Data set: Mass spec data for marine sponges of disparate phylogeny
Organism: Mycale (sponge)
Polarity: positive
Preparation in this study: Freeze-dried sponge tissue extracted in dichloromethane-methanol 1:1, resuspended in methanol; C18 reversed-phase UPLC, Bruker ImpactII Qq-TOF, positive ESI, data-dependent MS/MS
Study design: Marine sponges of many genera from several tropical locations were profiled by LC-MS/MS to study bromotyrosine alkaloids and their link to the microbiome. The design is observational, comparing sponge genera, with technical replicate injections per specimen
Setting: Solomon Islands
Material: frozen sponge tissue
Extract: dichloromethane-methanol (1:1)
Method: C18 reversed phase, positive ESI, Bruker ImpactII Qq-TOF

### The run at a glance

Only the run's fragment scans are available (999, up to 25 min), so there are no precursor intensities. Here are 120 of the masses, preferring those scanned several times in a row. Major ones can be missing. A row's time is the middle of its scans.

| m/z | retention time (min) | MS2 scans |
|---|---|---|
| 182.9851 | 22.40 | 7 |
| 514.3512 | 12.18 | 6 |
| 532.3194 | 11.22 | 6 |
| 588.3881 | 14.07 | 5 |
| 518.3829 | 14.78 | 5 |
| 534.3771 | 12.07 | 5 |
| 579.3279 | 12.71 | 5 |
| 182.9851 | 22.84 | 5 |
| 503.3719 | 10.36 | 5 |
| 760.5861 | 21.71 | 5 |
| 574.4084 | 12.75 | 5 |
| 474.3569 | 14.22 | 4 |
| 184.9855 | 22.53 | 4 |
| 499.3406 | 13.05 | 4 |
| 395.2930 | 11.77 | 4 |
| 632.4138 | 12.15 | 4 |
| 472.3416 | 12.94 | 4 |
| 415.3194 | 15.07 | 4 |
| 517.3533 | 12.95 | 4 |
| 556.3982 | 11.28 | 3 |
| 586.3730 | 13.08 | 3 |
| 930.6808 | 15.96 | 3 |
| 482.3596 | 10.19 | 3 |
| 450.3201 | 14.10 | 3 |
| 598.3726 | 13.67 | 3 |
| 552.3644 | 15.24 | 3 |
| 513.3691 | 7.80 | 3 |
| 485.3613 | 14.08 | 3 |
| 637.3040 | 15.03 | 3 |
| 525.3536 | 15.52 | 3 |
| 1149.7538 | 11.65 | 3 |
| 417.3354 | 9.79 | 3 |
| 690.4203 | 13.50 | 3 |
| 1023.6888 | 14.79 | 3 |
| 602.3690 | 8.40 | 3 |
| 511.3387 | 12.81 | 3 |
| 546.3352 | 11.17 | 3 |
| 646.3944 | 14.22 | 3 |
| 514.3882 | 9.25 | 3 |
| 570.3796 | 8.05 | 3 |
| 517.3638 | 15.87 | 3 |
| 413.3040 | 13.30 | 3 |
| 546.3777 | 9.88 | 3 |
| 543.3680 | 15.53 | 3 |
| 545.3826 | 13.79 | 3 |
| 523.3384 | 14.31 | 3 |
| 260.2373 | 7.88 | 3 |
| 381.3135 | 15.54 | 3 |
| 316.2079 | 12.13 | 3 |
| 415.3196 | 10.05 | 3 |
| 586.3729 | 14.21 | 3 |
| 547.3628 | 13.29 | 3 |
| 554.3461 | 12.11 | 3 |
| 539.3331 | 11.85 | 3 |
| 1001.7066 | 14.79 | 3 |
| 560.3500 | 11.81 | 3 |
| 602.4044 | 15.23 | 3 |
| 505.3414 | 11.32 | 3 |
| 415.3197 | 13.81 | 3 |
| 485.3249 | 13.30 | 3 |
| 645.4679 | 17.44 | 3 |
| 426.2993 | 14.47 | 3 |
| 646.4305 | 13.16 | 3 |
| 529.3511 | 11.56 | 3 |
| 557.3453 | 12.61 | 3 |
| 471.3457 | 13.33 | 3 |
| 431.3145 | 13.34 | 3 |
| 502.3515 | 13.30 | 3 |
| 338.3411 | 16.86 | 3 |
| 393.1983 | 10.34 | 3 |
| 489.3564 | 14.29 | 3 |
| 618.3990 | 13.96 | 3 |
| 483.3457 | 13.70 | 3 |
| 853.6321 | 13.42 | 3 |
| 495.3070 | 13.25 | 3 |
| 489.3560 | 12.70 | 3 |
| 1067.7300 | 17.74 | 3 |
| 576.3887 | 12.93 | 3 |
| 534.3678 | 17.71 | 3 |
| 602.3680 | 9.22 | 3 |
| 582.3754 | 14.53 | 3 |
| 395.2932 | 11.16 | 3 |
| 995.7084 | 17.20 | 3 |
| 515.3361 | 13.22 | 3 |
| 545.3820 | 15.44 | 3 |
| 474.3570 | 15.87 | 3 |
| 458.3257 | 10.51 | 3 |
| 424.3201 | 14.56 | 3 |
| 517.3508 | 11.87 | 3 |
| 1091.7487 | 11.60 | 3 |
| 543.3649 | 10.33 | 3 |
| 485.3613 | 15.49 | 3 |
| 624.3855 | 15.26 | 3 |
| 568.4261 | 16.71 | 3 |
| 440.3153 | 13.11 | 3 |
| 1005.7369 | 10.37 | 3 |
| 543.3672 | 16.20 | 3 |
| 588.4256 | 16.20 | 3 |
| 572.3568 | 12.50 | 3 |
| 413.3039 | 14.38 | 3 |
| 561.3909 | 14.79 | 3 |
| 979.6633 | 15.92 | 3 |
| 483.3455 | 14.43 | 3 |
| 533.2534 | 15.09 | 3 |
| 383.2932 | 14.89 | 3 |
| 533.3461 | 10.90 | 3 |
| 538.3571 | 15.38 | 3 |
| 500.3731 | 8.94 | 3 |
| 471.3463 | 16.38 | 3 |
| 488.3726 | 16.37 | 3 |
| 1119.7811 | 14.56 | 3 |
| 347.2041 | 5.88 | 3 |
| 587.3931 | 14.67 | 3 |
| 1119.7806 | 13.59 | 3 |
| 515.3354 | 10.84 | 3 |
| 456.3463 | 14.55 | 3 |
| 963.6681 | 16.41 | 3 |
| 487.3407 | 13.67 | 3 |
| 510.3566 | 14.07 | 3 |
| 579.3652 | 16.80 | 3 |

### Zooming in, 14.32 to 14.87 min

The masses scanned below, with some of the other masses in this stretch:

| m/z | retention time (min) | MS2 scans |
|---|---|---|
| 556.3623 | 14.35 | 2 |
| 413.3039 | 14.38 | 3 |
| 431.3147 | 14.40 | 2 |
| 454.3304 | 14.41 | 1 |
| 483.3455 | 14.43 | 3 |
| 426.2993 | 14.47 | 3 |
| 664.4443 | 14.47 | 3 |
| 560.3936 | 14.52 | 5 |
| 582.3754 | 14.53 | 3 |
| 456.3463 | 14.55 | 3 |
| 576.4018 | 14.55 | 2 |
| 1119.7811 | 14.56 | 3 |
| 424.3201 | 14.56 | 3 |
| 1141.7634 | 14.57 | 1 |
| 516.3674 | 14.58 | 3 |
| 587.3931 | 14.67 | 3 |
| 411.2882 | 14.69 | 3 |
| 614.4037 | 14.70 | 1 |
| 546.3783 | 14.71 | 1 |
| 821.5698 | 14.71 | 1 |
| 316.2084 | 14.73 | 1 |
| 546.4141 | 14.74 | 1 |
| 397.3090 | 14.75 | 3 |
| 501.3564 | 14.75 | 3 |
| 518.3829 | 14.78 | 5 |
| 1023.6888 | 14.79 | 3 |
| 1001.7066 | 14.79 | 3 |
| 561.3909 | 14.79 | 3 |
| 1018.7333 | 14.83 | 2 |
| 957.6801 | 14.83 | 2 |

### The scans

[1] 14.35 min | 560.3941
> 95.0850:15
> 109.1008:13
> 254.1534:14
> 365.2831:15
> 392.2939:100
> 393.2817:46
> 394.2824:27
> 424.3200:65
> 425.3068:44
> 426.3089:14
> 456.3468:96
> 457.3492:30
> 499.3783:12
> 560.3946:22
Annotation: Ion C33H54NO6+, likely [M+H]+ of C33H53NO6; structure open. This scan alone may not settle the call. Estimated probability 0.71.
Assigned peaks:
  560.3946 C33H54NO6+ precursor
  499.3783 C32H51O4+ (CH3NO2 lost)
  456.3468 C29H46NO3+
  424.3200 C28H42NO2+
  365.2831 C26H37O+
  254.1534 C17H20NO+
  109.1008 C8H13+
  95.0850 C7H11+

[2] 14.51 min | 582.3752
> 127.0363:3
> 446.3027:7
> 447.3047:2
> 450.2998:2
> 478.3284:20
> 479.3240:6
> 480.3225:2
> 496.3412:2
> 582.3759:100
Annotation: Ion C33H53NNaO6+, likely [M+Na]+ of C33H53NO6; structure open. Estimated probability 0.84. Likely class: Steroids and steroid derivatives.
Assigned peaks:
  582.3759 C33H53NNaO6+ precursor
  450.2998 C27H41NNaO3+
  127.0363 C4H8NaO3+

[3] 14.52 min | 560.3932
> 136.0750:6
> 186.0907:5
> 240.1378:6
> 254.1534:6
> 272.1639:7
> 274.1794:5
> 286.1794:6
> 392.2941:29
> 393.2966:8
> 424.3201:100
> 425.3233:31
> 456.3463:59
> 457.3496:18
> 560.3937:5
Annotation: Ion C33H54NO6+, likely [M+H]+ of C33H53NO6; structure open. Estimated probability 0.78.
Assigned peaks:
  560.3937 C33H54NO6+ precursor
  456.3463 C29H46NO3+
  424.3201 C28H42NO2+
  286.1794 C18H24NO2+
  274.1794 C17H24NO2+
  272.1639 C17H22NO2+
  254.1534 C17H20NO+
  240.1378 C16H18NO+
  186.0907 C12H12NO+
  136.0750 C8H10NO+

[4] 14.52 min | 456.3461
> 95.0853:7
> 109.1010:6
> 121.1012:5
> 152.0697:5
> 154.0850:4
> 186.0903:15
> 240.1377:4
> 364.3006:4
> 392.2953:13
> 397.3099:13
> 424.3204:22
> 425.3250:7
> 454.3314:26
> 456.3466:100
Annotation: Tentative composition C29H46NO3+. Estimated probability 0.68.
Assigned peaks:
  456.3466 C29H46NO3+ precursor
  424.3204 C28H42NO2+ (CH4O lost)
  397.3099 C27H41O2+ (C2H5NO lost)
  392.2953 C27H38NO+
  364.3006 C26H38N+ (C3H8O3 lost)
  240.1377 C16H18NO+
  186.0903 C12H12NO+
  154.0850 C8H12NO2+
  152.0697 C8H10NO2+
  109.1010 C8H13+
  95.0853 C7H11+

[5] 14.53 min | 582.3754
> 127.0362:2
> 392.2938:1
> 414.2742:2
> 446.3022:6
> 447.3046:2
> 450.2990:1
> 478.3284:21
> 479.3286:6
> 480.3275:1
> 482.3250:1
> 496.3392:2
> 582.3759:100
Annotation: Ion C33H53NNaO6+, likely [M+Na]+ of C33H53NO6; structure open. Estimated probability 0.85. Likely class: Steroids and steroid derivatives.
Assigned peaks:
  582.3759 C33H53NNaO6+ precursor
  450.2990 C27H41NNaO3+
  127.0362 C4H8NaO3+

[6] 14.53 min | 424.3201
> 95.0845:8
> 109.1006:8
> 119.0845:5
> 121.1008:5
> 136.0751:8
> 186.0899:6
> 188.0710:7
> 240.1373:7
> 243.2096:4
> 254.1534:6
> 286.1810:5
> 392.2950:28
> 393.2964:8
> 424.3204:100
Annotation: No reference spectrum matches. Candidate ion formulas, none certain: C28H42NO2+ 0.82. Assuming C28H42NO2+: assigned ions: 392.2950 C27H38NO+, 286.1810 C18H24NO2+, 254.1534 C17H20NO+, 243.2096 C18H27+, 240.1373 C16H18NO+, 188.0710 C11H10NO2+, 186.0899 C12H12NO+, 136.0751 C8H10NO+, 119.0845 C9H11+, 109.1006 C8H13+, 95.0845 C7H11+. Losses from the precursor: CH4O to 392.2950.

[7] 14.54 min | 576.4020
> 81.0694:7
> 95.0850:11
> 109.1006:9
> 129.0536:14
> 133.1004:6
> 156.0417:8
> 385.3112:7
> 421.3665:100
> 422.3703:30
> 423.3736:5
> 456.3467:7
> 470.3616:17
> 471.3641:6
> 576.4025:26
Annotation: Tentative composition C30H59NO7P+. Estimated probability 0.61.
Assigned peaks:
  576.4025 C30H59NO7P+ precursor
  421.3665 C27H49O3+
  156.0417 C3H11NO4P+
  133.1004 C10H13+
  129.0536 C6H9O3+
  109.1006 C8H13+
  95.0850 C7H11+
  81.0694 C6H9+
Structure candidates for C30H58NO7P [M+H]+, most likely first:
  CCCCCCCC=CCC=CCCCCCCCCCCCC(=O)OCC(O)COP(=O)(O)OCCNC (in silico), p=0.11
  none of these, p=0.89

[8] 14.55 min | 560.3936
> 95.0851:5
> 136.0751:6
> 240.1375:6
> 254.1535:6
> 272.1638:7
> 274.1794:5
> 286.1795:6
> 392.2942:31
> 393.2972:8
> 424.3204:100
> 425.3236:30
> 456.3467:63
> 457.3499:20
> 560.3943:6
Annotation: Ion C33H54NO6+, likely [M+H]+ of C33H53NO6; structure open. Estimated probability 0.78.
Assigned peaks:
  560.3943 C33H54NO6+ precursor
  456.3467 C29H46NO3+
  424.3204 C28H42NO2+
  286.1795 C18H24NO2+
  274.1794 C17H24NO2+
  272.1638 C17H22NO2+
  254.1535 C17H20NO+
  240.1375 C16H18NO+
  136.0751 C8H10NO+
  95.0851 C7H11+

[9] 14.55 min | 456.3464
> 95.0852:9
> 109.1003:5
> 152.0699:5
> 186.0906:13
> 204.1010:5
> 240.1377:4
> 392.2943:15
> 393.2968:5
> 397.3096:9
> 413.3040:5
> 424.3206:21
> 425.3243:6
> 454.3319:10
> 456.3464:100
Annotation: Tentative composition C29H46NO3+. Estimated probability 0.68.
Assigned peaks:
  456.3464 C29H46NO3+ precursor
  424.3206 C28H42NO2+ (CH4O lost)
  413.3040 C27H41O3+ (C2H5N lost)
  397.3096 C27H41O2+ (C2H5NO lost)
  392.2943 C27H38NO+
  240.1377 C16H18NO+
  204.1010 C12H14NO2+
  186.0906 C12H12NO+
  152.0699 C8H10NO2+
  109.1003 C8H13+
  95.0852 C7H11+

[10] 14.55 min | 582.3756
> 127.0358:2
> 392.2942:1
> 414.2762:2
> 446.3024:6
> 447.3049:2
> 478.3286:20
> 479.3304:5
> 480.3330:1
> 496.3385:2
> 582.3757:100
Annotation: Ion C33H53NNaO6+, likely [M+Na]+ of C33H53NO6; structure open. Estimated probability 0.85. Likely class: Steroids and steroid derivatives.
Assigned peaks:
  582.3757 C33H53NNaO6+ precursor
  127.0358 C4H8NaO3+

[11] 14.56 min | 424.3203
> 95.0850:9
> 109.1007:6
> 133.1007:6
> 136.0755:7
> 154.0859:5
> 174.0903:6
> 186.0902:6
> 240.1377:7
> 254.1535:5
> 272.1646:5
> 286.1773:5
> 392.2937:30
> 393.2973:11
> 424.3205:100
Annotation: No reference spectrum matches. No formula scored well. Losses from the precursor: CH4O to 392.2937. Fragments with one fitting formula: 133.1007 C10H13+, 109.1007 C8H13+, 95.0850 C7H11+.

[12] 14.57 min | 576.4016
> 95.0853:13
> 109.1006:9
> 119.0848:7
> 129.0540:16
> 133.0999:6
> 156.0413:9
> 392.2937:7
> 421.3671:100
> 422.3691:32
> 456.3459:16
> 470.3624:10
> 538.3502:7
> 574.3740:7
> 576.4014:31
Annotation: Tentative composition C30H59NO7P+. Estimated probability 0.61.
Assigned peaks:
  576.4014 C30H59NO7P+ precursor
  421.3671 C27H49O3+
  392.2937 C20H43NO4P+
  156.0413 C3H11NO4P+
  133.0999 C10H13+
  129.0540 C6H9O3+
  119.0848 C9H11+
  109.1006 C8H13+
  95.0853 C7H11+
Structure candidates for C30H58NO7P [M+H]+, most likely first:
  CCCCCCCC=CCC=CCCCCCCCCCCCC(=O)OCC(O)COP(=O)(O)OCCNC (in silico), p=0.11
  none of these, p=0.89

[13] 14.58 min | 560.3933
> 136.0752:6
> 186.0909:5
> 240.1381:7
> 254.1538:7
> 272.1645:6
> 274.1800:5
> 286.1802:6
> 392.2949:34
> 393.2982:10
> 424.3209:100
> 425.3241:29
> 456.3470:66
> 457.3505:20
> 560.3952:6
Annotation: Ion C33H54NO6+, likely [M+H]+ of C33H53NO6; structure open. Estimated probability 0.78.
Assigned peaks:
  560.3952 C33H54NO6+ precursor
  456.3470 C29H46NO3+
  424.3209 C28H42NO2+
  286.1802 C18H24NO2+
  274.1800 C17H24NO2+
  272.1645 C17H22NO2+
  254.1538 C17H20NO+
  240.1381 C16H18NO+
  186.0909 C12H12NO+
  136.0752 C8H10NO+

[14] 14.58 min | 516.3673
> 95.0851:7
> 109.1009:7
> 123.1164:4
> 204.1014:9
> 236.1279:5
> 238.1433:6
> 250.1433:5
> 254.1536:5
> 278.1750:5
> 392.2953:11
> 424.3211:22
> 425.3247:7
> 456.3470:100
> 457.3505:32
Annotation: Ion C31H50NO5+, likely [M+H]+ of C31H49NO5; structure open. Estimated probability 0.95.
Assigned peaks:
  456.3470 C29H46NO3+ (C2H4O2 lost)
  424.3211 C28H42NO2+ (C3H8O3 lost)
  278.1750 C16H24NO3+
  254.1536 C17H20NO+
  250.1433 C14H20NO3+
  238.1433 C13H20NO3+
  236.1279 C13H18NO3+
  204.1014 C12H14NO2+
  109.1009 C8H13+
  95.0851 C7H11+

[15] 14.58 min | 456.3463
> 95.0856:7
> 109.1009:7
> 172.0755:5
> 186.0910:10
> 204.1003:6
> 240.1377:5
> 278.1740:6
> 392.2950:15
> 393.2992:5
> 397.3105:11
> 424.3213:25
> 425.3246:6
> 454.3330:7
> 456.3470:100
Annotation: Tentative composition C29H46NO3+. Estimated probability 0.68.
Assigned peaks:
  456.3470 C29H46NO3+ precursor
  424.3213 C28H42NO2+ (CH4O lost)
  397.3105 C27H41O2+ (C2H5NO lost)
  392.2950 C27H38NO+
  278.1740 C16H24NO3+
  240.1377 C16H18NO+
  204.1003 C12H14NO2+
  186.0910 C12H12NO+
  172.0755 C11H10NO+
  109.1009 C8H13+
  95.0856 C7H11+

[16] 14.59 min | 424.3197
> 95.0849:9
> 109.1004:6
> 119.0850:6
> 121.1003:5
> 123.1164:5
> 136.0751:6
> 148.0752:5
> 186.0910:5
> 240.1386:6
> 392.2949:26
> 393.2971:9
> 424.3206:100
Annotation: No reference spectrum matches. No formula scored well. Losses from the precursor: CH4O to 392.2949. Fragments with one fitting formula: 119.0850 C9H11+, 95.0849 C7H11+.

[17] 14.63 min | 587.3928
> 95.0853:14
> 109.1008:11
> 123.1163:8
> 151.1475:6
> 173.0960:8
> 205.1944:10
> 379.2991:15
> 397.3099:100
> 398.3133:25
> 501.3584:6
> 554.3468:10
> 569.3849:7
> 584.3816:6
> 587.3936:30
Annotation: Ion formula C35H55O7+; adduct and structure open. Estimated probability 0.99. Likely class: Prenol lipids.
Assigned peaks:
  587.3936 C35H55O7+ precursor
  569.3849 C35H53O6+ (H2O lost)
  501.3584 C31H49O5+ (C4H6O2 lost)
  397.3099 C27H41O2+
  379.2991 C27H39O+
  173.0960 C12H13O+
  109.1008 C8H13+
  95.0853 C7H11+

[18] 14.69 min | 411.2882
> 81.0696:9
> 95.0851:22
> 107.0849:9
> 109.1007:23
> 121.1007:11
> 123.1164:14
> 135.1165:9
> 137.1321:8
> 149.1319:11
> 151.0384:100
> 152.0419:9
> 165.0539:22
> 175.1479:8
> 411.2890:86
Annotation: Ion formula C27H39O3+; adduct and structure open. Estimated probability 0.99. Likely class: Prenol lipids.
Assigned peaks:
  411.2890 C27H39O3+ precursor
  175.1479 C13H19+
  165.0539 C9H9O3+
  151.0384 C8H7O3+
  149.1319 C11H17+
  109.1007 C8H13+
  107.0849 C8H11+
  95.0851 C7H11+
  81.0696 C6H9+

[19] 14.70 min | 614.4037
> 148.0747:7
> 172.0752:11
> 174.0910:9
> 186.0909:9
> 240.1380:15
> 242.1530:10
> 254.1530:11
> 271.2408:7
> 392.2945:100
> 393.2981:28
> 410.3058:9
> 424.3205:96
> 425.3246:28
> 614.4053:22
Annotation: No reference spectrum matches. Candidate ion formulas, none certain: C36H56NO7+ 0.51. Assuming C36H56NO7+: fragments: 424.3205 C28H42NO2+, 410.3058 C27H40NO2+, 392.2945 C27H38NO+, 271.2408 C20H31+, 254.1530 C17H20NO+, 242.1530 C16H20NO+, 240.1380 C16H18NO+, 186.0909 C12H12NO+, 174.0910 C11H12NO+, 172.0752 C11H10NO+, 148.0747 C9H10NO+.

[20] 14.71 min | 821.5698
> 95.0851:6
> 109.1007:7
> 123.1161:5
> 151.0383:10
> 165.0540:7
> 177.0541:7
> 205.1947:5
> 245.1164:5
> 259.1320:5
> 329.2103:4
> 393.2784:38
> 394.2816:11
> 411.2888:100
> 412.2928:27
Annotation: The ion at 411.2888 would be the monomer if this is a proton-bound dimer. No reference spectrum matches. No formula scored well. Fragments with one fitting formula: 109.1007 C8H13+, 95.0851 C7H11+.

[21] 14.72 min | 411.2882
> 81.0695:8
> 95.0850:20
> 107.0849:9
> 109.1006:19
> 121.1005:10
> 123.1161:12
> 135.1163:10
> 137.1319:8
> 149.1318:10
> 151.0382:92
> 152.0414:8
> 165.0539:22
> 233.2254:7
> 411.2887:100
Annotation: Ion formula C27H39O3+; adduct and structure open. Estimated probability 0.99. Likely class: Prenol lipids.
Assigned peaks:
  411.2887 C27H39O3+ precursor
  233.2254 C17H29+
  165.0539 C9H9O3+
  151.0382 C8H7O3+
  149.1318 C11H17+
  109.1006 C8H13+
  107.0849 C8H11+
  95.0850 C7H11+
  81.0695 C6H9+

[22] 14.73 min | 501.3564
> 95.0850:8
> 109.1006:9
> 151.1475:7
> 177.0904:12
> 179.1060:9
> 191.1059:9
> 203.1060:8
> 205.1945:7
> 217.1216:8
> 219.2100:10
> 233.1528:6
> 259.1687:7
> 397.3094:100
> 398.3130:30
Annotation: Tentatively CCC1(C)CCCC2(C)C1CCC1(C)C2CC(OC(=O)CC(C)O)C2(C)C3=C(CCC12)C(C)OC3=O or a related isomer (C31H48O5, [M+H]+). Estimated probability 0.52. Likely class: Prenol lipids.
Assigned peaks:
  397.3094 C27H41O2+
  259.1687 C17H23O2+
  233.1528 C15H21O2+
  219.2100 C16H27+
  217.1216 C14H17O2+
  203.1060 C13H15O2+
  191.1059 C12H15O2+
  179.1060 C11H15O2+
  177.0904 C11H13O2+
  109.1006 C8H13+
  95.0850 C7H11+
Structure candidates for C31H48O5 [M+H]+, most likely first:
  CCC1(C)CCCC2(C)C1CCC1(C)C2CC(OC(=O)CC(C)O)C2(C)C3=C(CCC12)C(C)OC3=O, p=0.29
  none of these, p=0.71

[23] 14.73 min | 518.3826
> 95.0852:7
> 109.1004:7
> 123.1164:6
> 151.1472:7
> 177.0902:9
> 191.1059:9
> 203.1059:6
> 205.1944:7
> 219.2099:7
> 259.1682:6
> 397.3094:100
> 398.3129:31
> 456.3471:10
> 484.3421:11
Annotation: Tentatively CCC1(C)CCCC2(C)C1CCC1(C)C2CC(OC(=O)CC(C)O)C2(C)C3=C(CCC12)C(C)OC3=O or a related isomer (C31H48O5, [M+NH4]+). Estimated probability 0.51.
Assigned peaks:
  484.3421 C30H46NO4+
  456.3471 C29H46NO3+ (C2H6O2 lost)
  397.3094 C27H41O2+
  259.1682 C17H23O2+
  219.2099 C16H27+
  203.1059 C13H15O2+
  191.1059 C12H15O2+
  177.0902 C11H13O2+
  109.1004 C8H13+
  95.0852 C7H11+
Structure candidates for C31H48O5 [M+NH4]+, most likely first:
  CCC1(C)CCCC2(C)C1CCC1(C)C2CC(OC(=O)CC(C)O)C2(C)C3=C(CCC12)C(C)OC3=O, p=0.36
  none of these, p=0.64

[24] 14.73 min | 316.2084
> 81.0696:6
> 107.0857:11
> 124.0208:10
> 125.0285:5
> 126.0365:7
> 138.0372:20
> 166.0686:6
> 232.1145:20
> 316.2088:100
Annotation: Tentative composition C20H30NS+. Estimated probability 0.51.
Assigned peaks:
  316.2088 C20H30NS+ precursor
  232.1145 C14H18NS+ (C6H12 lost)
  166.0686 C9H12NS+
  138.0372 C7H8NS+
  126.0365 C6H8NS+
  124.0208 C6H6NS+
  107.0857 C8H11+
  81.0696 C6H9+

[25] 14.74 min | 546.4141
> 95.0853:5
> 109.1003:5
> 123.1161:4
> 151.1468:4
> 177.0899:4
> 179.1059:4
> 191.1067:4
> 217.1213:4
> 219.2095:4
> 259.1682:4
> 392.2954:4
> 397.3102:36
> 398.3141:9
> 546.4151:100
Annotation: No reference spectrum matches. Candidate ion formulas, none certain: C33H56NO5+ 0.71. Assuming C33H56NO5+: fragments: 397.3102 C27H41O2+, 259.1682 C17H23O2+, 219.2095 C16H27+, 217.1213 C14H17O2+, 191.1067 C12H15O2+, 179.1059 C11H15O2+, 177.0899 C11H13O2+, 109.1003 C8H13+, 95.0853 C7H11+.

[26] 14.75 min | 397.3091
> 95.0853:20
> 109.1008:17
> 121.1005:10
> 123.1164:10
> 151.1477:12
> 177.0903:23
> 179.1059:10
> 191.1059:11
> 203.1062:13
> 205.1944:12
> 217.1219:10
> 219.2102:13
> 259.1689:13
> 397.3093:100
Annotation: Ion formula C27H41O2+; adduct and structure open. Possibly formed in the source. Estimated probability 1.00.
Assigned peaks:
  397.3093 C27H41O2+ precursor
  259.1689 C17H23O2+
  219.2102 C16H27+
  217.1219 C14H17O2+
  203.1062 C13H15O2+
  191.1059 C12H15O2+
  179.1059 C11H15O2+
  177.0903 C11H13O2+
  109.1008 C8H13+
  95.0853 C7H11+

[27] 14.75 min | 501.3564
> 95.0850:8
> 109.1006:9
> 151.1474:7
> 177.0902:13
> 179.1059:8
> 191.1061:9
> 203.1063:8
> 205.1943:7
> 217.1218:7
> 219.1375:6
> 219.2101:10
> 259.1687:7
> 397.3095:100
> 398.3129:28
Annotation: Tentatively CCC1(C)CCCC2(C)C1CCC1(C)C2CC(OC(=O)CC(C)O)C2(C)C3=C(CCC12)C(C)OC3=O or a related isomer (C31H48O5, [M+H]+). Estimated probability 0.52. Likely class: Prenol lipids.
Assigned peaks:
  397.3095 C27H41O2+
  259.1687 C17H23O2+
  219.2101 C16H27+
  219.1375 C14H19O2+
  217.1218 C14H17O2+
  203.1063 C13H15O2+
  191.1061 C12H15O2+
  179.1059 C11H15O2+
  177.0902 C11H13O2+
  109.1006 C8H13+
  95.0850 C7H11+
Structure candidates for C31H48O5 [M+H]+, most likely first:
  CCC1(C)CCCC2(C)C1CCC1(C)C2CC(OC(=O)CC(C)O)C2(C)C3=C(CCC12)C(C)OC3=O, p=0.29
  none of these, p=0.71

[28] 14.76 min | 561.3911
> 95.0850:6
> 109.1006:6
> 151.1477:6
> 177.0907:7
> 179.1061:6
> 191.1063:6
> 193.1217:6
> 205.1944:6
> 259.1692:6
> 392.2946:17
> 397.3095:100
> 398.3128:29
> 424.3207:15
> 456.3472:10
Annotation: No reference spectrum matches. Candidate ion formulas, none certain: C32H53N2O6+ 0.15. Fragments with one fitting formula: 109.1006 C8H13+, 95.0850 C7H11+.

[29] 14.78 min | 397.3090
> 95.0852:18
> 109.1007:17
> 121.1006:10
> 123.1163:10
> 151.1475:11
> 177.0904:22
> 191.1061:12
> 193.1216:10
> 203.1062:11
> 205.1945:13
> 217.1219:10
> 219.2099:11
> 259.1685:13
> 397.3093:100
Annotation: Ion formula C27H41O2+; adduct and structure open. Estimated probability 1.00. Likely class: Prenol lipids. Possibly formed in the source.
Assigned peaks:
  397.3093 C27H41O2+ precursor
  259.1685 C17H23O2+
  219.2099 C16H27+
  217.1219 C14H17O2+
  203.1062 C13H15O2+
  193.1216 C12H17O2+
  191.1061 C12H15O2+
  177.0904 C11H13O2+
  109.1007 C8H13+
  95.0852 C7H11+

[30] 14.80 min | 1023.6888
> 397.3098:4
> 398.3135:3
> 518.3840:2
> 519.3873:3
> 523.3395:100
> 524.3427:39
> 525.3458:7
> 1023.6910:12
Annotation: Elutes with scan 23, and together they fit one molecule, C31H48O5, as [M+NH4]+ there and [2M+Na]+ here. That would make the ion C62H96NaO10+.

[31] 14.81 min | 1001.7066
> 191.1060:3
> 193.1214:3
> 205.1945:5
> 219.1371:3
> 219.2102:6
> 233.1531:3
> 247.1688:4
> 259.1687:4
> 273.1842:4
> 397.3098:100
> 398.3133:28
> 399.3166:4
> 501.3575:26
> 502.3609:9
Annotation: Elutes with scan 23, and together they fit one molecule, C31H48O5, as [M+NH4]+ there and [2M+H]+ here. Tentatively CCC1(C)CCCC2(C)C1CCC1(C)C2CC(OC(=O)CC(C)O)C2(C)C3=C(CCC12)C(C)OC3=O or a related isomer (C31H48O5, [2M+H]+). This ion alone may not settle the call. Estimated probability 0.50.
Assigned peaks:
  501.3575 C31H49O5+
  397.3098 C27H41O2+
  259.1687 C17H23O2+
  219.2102 C16H27+

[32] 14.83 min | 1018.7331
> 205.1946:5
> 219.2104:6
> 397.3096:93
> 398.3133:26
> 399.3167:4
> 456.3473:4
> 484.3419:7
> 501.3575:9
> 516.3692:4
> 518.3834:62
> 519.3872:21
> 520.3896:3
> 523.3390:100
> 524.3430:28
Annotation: Comes out with scan 23, and the two masses fit one molecule, C31H48O5, as [M+NH4]+ there and [2M+NH4]+ here. So this ion is probably C62H100NO10+.

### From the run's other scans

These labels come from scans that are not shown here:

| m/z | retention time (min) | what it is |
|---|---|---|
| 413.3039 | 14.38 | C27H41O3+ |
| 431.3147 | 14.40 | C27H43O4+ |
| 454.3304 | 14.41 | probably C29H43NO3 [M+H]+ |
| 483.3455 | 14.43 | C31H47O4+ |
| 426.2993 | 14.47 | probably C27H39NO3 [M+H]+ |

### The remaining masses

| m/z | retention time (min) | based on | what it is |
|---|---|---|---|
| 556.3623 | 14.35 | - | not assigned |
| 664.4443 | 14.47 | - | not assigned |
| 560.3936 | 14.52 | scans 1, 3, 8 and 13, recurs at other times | probably C33H53NO6 [M+H]+ (perhaps background, or a peak's tail) |
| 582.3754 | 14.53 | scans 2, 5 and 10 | probably C33H53NO6 [M+Na]+ |
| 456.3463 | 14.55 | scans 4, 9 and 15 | tentatively C29H46NO3+ |
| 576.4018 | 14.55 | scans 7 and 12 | tentatively C30H59NO7P+ |
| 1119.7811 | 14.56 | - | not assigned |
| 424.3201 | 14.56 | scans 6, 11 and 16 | not assigned |
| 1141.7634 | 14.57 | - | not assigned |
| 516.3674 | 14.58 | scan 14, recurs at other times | probably C31H49NO5 [M+H]+ (perhaps background, or a peak's tail) |
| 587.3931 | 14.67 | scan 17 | C35H55O7+ |
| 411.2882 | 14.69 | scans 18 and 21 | C27H39O3+ |
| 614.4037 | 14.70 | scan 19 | not assigned |
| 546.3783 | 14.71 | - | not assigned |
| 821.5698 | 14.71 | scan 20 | not assigned |
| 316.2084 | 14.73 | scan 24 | tentatively C20H30NS+ |
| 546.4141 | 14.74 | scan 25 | not assigned |
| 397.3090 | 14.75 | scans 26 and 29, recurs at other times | C27H41O2+ (perhaps background, or a peak's tail) |
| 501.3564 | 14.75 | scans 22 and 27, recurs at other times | tentatively CCC1(C)CCCC2(C)C1CCC1(C)C2CC(OC(=O)CC(C)O)C2(C)C3=C(CCC12)C(C)OC3=O or an isomer, C31H48O5 [M+H]+ (perhaps background, or a peak's tail) |
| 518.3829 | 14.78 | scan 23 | tentatively CCC1(C)CCCC2(C)C1CCC1(C)C2CC(OC(=O)CC(C)O)C2(C)C3=C(CCC12)C(C)OC3=O or an isomer, C31H48O5 [M+NH4]+ |
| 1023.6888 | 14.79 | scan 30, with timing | probably [2M+Na]+ of the molecule that gives 518.3829 (C31H48O5) |
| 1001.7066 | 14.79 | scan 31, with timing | probably [2M+H]+ of the molecule that gives 518.3829 (C31H48O5) |
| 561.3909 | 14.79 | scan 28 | not assigned |
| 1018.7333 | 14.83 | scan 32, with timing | probably [2M+NH4]+ of the molecule that gives 518.3829 (C31H48O5) |
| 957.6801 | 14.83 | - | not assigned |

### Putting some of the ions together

- At 14.78 min, 4 masses probably come from one molecule, tentatively CCC1(C)CCCC2(C)C1CCC1(C)C2CC(OC(=O)CC(C)O)C2(C)C3=C(CCC12)C(C)OC3=O or an isomer (C31H48O5): 518.3829 [M+NH4]+, 1001.7066 [2M+H]+, 1023.6888 [2M+Na]+ and 1018.7333 [2M+NH4]+.